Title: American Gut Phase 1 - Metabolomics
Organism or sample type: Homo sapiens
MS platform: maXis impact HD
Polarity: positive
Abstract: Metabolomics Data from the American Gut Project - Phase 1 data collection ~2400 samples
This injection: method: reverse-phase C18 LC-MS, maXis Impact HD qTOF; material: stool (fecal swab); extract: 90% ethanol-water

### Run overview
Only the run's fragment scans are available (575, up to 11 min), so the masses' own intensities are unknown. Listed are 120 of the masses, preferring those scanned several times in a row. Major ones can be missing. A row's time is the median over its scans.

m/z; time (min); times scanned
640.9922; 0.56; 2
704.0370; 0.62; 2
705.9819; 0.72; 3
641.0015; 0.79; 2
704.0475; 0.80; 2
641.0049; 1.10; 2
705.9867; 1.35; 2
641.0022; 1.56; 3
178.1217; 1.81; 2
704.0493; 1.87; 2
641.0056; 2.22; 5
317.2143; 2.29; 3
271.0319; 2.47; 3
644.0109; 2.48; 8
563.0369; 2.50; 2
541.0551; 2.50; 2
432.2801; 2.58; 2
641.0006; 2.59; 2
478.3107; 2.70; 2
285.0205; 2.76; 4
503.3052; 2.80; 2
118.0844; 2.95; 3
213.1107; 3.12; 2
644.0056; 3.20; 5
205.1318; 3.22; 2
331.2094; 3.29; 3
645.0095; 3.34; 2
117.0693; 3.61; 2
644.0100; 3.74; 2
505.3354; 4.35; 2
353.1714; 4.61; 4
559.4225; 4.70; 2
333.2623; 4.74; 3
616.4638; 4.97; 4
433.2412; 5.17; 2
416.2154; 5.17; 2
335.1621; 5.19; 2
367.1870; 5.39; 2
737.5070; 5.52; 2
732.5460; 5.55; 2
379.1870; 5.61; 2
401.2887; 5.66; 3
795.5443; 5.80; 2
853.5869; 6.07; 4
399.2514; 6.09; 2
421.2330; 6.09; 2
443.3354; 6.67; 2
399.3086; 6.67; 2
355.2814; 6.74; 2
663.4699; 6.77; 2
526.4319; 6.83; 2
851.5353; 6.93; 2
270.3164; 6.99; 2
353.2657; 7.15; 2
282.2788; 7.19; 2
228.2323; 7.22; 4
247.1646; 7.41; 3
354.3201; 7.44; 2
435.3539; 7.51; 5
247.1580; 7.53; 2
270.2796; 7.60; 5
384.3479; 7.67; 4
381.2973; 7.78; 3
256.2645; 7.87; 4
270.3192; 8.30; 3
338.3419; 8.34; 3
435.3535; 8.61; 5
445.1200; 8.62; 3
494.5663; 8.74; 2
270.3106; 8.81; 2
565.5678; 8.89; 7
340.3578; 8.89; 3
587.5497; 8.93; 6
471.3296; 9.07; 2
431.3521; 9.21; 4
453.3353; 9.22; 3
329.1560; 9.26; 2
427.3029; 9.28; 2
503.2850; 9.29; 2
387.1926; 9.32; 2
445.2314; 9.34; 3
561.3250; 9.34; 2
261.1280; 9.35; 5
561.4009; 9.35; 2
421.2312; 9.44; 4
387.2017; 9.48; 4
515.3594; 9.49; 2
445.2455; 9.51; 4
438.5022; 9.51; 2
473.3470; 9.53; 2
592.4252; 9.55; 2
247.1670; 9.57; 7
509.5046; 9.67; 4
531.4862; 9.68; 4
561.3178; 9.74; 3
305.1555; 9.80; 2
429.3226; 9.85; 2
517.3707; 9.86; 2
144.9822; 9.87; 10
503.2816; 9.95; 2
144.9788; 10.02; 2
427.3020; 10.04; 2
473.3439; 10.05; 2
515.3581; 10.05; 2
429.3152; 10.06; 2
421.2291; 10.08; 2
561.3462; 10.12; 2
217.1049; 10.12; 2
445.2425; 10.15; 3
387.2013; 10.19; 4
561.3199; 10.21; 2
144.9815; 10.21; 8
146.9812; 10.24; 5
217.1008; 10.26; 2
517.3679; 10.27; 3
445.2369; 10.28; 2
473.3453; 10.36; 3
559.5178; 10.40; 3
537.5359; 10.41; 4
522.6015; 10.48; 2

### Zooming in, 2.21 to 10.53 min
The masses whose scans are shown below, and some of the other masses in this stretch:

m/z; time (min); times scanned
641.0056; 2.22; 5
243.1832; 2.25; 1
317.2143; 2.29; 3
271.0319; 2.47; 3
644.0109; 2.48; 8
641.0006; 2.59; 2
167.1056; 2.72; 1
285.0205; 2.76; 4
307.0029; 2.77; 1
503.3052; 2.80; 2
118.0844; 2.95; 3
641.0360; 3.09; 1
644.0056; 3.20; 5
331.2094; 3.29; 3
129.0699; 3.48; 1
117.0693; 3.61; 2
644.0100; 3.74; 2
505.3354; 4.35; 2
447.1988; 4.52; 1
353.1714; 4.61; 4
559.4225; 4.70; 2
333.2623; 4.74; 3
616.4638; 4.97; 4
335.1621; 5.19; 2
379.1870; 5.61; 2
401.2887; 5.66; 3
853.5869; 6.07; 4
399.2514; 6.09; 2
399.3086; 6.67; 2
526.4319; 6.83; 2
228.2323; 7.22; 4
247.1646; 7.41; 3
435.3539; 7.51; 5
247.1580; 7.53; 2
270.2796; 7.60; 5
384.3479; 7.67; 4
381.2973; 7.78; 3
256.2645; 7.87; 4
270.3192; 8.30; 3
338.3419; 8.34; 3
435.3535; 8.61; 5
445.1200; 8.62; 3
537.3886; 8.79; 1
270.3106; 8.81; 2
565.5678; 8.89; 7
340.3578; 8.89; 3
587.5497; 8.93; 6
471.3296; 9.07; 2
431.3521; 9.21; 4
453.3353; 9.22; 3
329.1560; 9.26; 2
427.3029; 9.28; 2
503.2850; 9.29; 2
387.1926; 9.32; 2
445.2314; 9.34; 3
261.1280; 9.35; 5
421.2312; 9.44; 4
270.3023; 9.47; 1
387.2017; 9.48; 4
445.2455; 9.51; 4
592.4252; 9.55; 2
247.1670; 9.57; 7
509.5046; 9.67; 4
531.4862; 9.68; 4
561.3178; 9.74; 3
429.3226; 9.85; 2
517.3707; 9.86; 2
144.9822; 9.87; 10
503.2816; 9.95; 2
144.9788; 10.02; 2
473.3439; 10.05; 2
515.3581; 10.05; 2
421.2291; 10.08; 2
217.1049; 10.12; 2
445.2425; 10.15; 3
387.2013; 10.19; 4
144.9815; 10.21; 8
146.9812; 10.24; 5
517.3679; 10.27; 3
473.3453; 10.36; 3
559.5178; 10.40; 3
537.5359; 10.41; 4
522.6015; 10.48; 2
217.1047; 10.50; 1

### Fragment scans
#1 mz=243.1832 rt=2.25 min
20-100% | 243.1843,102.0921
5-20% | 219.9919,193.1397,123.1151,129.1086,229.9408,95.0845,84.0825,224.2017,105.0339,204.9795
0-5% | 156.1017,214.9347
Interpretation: By mass alone: 102.0921 C5H12NO+, 95.0845 C7H11+.

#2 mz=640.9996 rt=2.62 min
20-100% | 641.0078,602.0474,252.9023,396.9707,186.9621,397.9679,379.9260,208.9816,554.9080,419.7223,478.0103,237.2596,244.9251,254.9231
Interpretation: Reads as inorganic or metal-containing ion.

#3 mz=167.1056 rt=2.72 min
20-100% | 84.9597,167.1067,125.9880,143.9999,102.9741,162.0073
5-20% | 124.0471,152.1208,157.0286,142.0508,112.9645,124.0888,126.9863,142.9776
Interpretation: Tentative composition C10H15O2+. Much of the strong signal is not assigned to this ion.

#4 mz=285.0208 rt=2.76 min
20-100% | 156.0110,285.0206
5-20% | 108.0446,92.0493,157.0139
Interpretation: C10H9ClN4O2S, seen as [M+H]+. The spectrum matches Sulfachloropyridazine, Nc1ccc(S(=O)(=O)Nc2ccc(Cl)nn2)cc1 (MSI level 2). Alternative with the same formula: Sulfaclozine (Nc1ccc(S(=O)(=O)Nc2cncc(Cl)n2)cc1). Compound class: Benzenoids > Benzene and substituted derivatives.
Peaks: 92.0493 = C6H6N+; 108.0446 = C6H6NO+; 156.0110 = C6H6NO2S+; 285.0206 = C10H10ClN4O2S+ (precursor)

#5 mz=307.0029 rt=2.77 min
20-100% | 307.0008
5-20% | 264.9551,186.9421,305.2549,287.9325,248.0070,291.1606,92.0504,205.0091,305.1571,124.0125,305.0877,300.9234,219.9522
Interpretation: Comes out with scan 4, and the two masses fit one molecule, C10H9ClN4O2S, as [M+H]+ there and [M+Na]+ here. So this ion is probably C10H9ClN4NaO2S+.

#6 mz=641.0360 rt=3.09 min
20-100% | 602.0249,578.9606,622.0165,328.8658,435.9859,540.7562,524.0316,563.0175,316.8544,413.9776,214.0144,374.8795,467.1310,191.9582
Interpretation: Reads as inorganic or metal-containing ion.

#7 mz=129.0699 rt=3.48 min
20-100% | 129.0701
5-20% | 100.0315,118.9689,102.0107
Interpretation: Tentative composition C10H9+.

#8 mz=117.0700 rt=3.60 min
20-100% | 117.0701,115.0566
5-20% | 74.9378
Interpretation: Tentative composition C9H9+. A better scan would help confirm this.

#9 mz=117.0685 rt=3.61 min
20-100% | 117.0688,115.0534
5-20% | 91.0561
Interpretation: Ion formula C9H9+; adduct and structure open.

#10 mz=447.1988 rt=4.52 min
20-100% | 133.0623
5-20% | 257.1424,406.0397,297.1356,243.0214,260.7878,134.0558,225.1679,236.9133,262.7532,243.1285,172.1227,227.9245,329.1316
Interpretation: [M+Na]+ of C22H32O8; best candidate, uncertain: Didrovaltrate, CC(=O)OC1CC2C(COC(=O)CC(C)C)=COC(OC(=O)CC(C)C)C2C12CO2. Likely class: Prenol lipids.
Chance of each structure for C22H32O8 [M+Na]+: 58% Didrovaltrate, CC(=O)OC1CC2C(COC(=O)CC(C)C)=COC(OC(=O)CC(C)C)C2C12CO2; 8% 5,6-dihydrovaltrate, CC(=O)OCC1=COC(OC(=O)CC(C)C)C2C1CC(OC(=O)CC(C)C)C21CO1; 34% none of these
Peaks: 133.0623 = C7H10NaO+

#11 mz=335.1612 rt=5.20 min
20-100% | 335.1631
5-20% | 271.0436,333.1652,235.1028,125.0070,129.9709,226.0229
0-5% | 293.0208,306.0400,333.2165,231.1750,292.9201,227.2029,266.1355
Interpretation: Tentative composition C20H24NaO3+. Another ion of the same compound would help confirm this.

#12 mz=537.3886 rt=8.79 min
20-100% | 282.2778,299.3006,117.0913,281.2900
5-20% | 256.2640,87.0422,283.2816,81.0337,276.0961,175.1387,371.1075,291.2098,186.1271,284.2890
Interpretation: By mass alone: 117.0913 C6H13O2+, 81.0337 C5H5O+.

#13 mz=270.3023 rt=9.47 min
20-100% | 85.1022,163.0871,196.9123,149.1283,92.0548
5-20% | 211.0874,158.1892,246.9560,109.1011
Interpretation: No confident match or formula.

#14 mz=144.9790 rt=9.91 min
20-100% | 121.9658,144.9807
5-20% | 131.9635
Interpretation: Reads as inorganic or metal-containing ion. A better scan would help confirm this.

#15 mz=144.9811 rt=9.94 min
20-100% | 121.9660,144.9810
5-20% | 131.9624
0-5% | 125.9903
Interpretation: Reads as inorganic or metal-containing ion.

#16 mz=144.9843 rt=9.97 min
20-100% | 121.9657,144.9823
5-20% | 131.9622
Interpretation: Reads as inorganic or metal-containing ion. A better scan would help confirm this.

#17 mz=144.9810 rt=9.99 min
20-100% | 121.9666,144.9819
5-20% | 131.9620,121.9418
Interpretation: Reads as inorganic or metal-containing ion.

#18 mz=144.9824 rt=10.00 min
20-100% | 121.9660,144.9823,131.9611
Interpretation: Reads as inorganic or metal-containing ion.

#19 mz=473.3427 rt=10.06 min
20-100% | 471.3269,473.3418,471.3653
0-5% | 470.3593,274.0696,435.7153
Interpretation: Formula candidates: C33H45O2+ 0.13.

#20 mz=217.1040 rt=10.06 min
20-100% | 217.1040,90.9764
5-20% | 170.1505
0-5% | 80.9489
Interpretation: Reads as inorganic or metal-containing ion. A better scan would help confirm this.

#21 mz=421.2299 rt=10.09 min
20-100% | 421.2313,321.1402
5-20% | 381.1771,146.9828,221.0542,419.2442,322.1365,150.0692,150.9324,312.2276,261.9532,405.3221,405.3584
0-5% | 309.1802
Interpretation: Ion formula C18H39NaO7P+; adduct and structure open. A better scan would help confirm this.

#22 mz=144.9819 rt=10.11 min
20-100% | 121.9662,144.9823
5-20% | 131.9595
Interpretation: Reads as inorganic or metal-containing ion.

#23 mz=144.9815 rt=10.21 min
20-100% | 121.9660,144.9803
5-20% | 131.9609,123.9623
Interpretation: Reads as inorganic or metal-containing ion.

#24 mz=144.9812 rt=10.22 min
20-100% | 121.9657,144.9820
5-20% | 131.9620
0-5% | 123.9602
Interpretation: Reads as inorganic or metal-containing ion.

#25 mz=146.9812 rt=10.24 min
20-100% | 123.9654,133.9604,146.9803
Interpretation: Reads as inorganic or metal-containing ion. A better scan would help confirm this.

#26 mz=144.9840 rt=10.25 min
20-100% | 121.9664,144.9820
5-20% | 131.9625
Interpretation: Reads as inorganic or metal-containing ion.

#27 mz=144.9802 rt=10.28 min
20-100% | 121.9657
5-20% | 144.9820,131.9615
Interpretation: Reads as inorganic or metal-containing ion.

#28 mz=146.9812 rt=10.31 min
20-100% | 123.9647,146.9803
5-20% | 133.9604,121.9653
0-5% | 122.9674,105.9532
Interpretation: Reads as inorganic or metal-containing ion.

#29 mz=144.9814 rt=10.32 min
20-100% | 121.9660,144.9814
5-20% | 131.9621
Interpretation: Tentative composition C2H7ClO3P+. Much of the strong signal is not assigned to this ion.

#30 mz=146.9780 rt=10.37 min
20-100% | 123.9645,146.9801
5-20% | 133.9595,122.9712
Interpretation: Reads as inorganic or metal-containing ion.

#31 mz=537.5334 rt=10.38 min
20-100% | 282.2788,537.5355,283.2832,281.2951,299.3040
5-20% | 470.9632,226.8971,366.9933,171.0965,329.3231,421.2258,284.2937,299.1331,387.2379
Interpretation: [M+H]+ of C34H68N2O2; a weak lead is N-[2-(hexadecanoylamino)ethyl]hexadecanamide, CCCCCCCCCCCCCCCC(=O)NCCNC(=O)CCCCCCCCCCCCCCC or something close to it. Likely class: Fatty Acyls. A better scan would help confirm this.
Peaks: 281.2951 = C18H37N2+; 282.2788 = C18H36NO+; 284.2937 = C18H38NO+; 299.3040 = C18H39N2O+; 537.5355 = C34H69N2O2+ (precursor)

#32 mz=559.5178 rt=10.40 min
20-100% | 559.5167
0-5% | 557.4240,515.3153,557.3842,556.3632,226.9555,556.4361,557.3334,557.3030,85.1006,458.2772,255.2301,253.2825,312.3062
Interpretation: Comes out with scan 31, and together they fit one molecule, C34H68N2O2, as [M+H]+ there and [M+Na]+ here. So this ion is probably C34H68N2NaO2+.

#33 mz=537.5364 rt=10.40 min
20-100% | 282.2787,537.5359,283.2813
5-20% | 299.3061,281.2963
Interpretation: [M+H]+ of C34H68N2O2; a weak lead is N-[2-(hexadecanoylamino)ethyl]hexadecanamide, CCCCCCCCCCCCCCCC(=O)NCCNC(=O)CCCCCCCCCCCCCCC or something close to it. Likely class: Fatty Acyls. A better scan would help confirm this.
Peaks: 281.2963 = C18H37N2+; 282.2787 = C18H36NO+; 299.3061 = C18H39N2O+; 537.5359 = C34H69N2O2+ (precursor)

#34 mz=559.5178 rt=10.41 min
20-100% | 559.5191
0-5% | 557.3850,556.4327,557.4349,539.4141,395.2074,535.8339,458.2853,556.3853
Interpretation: Elutes with scan 31, and the two masses fit one molecule, C34H68N2O2, as [M+H]+ there and [M+Na]+ here. That would make the ion C34H68N2NaO2+.

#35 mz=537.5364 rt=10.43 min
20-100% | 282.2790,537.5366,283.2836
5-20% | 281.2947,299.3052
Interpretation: [M+H]+ of C34H68N2O2; a weak lead is N-[2-(hexadecanoylamino)ethyl]hexadecanamide, CCCCCCCCCCCCCCCC(=O)NCCNC(=O)CCCCCCCCCCCCCCC or something close to it. Likely class: Fatty Acyls.
Peaks: 281.2947 = C18H37N2+; 282.2790 = C18H36NO+; 299.3052 = C18H39N2O+; 537.5366 = C34H69N2O2+ (precursor)

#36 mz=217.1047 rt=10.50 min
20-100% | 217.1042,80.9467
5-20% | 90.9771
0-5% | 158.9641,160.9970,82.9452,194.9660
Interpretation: Reads as inorganic or metal-containing ion.

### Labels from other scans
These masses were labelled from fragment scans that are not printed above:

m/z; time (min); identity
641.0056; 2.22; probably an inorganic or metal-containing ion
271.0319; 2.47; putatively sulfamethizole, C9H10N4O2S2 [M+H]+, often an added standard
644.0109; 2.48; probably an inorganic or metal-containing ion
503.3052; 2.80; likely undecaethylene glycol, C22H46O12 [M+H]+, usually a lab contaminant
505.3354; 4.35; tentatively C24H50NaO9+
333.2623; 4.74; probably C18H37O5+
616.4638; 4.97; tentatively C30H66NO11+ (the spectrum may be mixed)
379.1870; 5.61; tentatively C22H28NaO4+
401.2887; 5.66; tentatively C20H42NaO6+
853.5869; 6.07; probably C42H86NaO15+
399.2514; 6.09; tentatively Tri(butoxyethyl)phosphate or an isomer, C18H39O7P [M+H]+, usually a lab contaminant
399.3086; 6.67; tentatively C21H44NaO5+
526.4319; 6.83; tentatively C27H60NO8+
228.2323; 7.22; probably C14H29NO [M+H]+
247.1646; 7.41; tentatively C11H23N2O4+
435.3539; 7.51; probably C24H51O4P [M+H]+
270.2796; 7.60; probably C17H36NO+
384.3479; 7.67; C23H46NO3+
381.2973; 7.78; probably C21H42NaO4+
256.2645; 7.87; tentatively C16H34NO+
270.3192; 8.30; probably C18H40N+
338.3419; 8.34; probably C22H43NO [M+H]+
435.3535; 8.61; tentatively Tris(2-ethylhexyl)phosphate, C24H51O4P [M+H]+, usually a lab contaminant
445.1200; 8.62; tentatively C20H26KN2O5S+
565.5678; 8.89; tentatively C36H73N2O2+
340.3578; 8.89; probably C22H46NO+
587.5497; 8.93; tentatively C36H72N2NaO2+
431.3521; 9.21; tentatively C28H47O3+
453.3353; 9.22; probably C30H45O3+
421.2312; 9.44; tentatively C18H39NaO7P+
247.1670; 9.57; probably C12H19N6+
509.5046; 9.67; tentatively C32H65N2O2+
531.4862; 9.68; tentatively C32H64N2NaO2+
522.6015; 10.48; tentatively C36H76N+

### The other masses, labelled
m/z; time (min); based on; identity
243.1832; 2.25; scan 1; unassigned
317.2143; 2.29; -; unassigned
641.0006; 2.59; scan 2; probably an inorganic or metal-containing ion
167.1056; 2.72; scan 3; tentatively C10H15O2+ (the spectrum may be mixed)
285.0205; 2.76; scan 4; putatively Sulfachloropyridazine or an isomer, C10H9ClN4O2S [M+H]+, often an added standard
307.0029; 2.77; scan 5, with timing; probably [M+Na]+ of the molecule that gives 285.0205 (putatively Sulfachloropyridazine or an isomer), often an added standard
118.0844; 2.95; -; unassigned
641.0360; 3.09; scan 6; probably an inorganic or metal-containing ion
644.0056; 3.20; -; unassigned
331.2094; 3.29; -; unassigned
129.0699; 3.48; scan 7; tentatively C10H9+
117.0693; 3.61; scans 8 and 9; tentatively C9H9+
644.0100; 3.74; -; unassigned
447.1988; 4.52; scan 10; tentatively Didrovaltrate, C22H32O8 [M+Na]+
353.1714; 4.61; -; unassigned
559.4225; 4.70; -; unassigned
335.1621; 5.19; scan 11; tentatively C20H24NaO3+
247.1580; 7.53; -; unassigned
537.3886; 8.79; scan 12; unassigned
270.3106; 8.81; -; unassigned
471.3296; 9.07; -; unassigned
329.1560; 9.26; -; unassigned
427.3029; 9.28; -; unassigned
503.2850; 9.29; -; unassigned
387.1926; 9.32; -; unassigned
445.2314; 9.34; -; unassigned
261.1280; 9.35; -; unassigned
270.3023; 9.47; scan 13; unassigned
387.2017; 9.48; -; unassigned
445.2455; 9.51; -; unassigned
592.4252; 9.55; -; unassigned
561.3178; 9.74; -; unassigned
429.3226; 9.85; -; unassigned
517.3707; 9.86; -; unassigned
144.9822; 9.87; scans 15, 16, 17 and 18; probably an inorganic or metal-containing ion
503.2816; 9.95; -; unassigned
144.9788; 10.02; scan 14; probably an inorganic or metal-containing ion
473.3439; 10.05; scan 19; unassigned
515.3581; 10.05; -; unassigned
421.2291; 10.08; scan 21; probably C18H39NaO7P+
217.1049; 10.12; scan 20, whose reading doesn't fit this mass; unassigned
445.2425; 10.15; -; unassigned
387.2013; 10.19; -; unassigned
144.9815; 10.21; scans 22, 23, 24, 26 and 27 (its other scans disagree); probably an inorganic or metal-containing ion
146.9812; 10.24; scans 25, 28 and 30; probably an inorganic or metal-containing ion
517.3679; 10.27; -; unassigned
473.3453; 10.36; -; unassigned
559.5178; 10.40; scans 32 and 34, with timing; probably [M+Na]+ of the molecule that gives 537.5359 (tentatively N-[2-(hexadecanoylamino)ethyl]hexadecanamide or an isomer), usually a lab contaminant
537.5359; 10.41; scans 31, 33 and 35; tentatively N-[2-(hexadecanoylamino)ethyl]hexadecanamide or an isomer, C34H68N2O2 [M+H]+, usually a lab contaminant
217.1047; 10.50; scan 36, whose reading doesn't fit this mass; unassigned

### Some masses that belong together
- At 2.76 min, 2 masses probably come from one molecule, putatively Sulfachloropyridazine or an isomer (C10H9ClN4O2S), often an added standard: 285.0205 [M+H]+ and 307.0029 [M+Na]+.
- At 10.41 min, 2 masses probably come from one molecule, tentatively N-[2-(hexadecanoylamino)ethyl]hexadecanamide or an isomer (C34H68N2O2), usually a lab contaminant: 537.5359 [M+H]+ and 559.5178 [M+Na]+.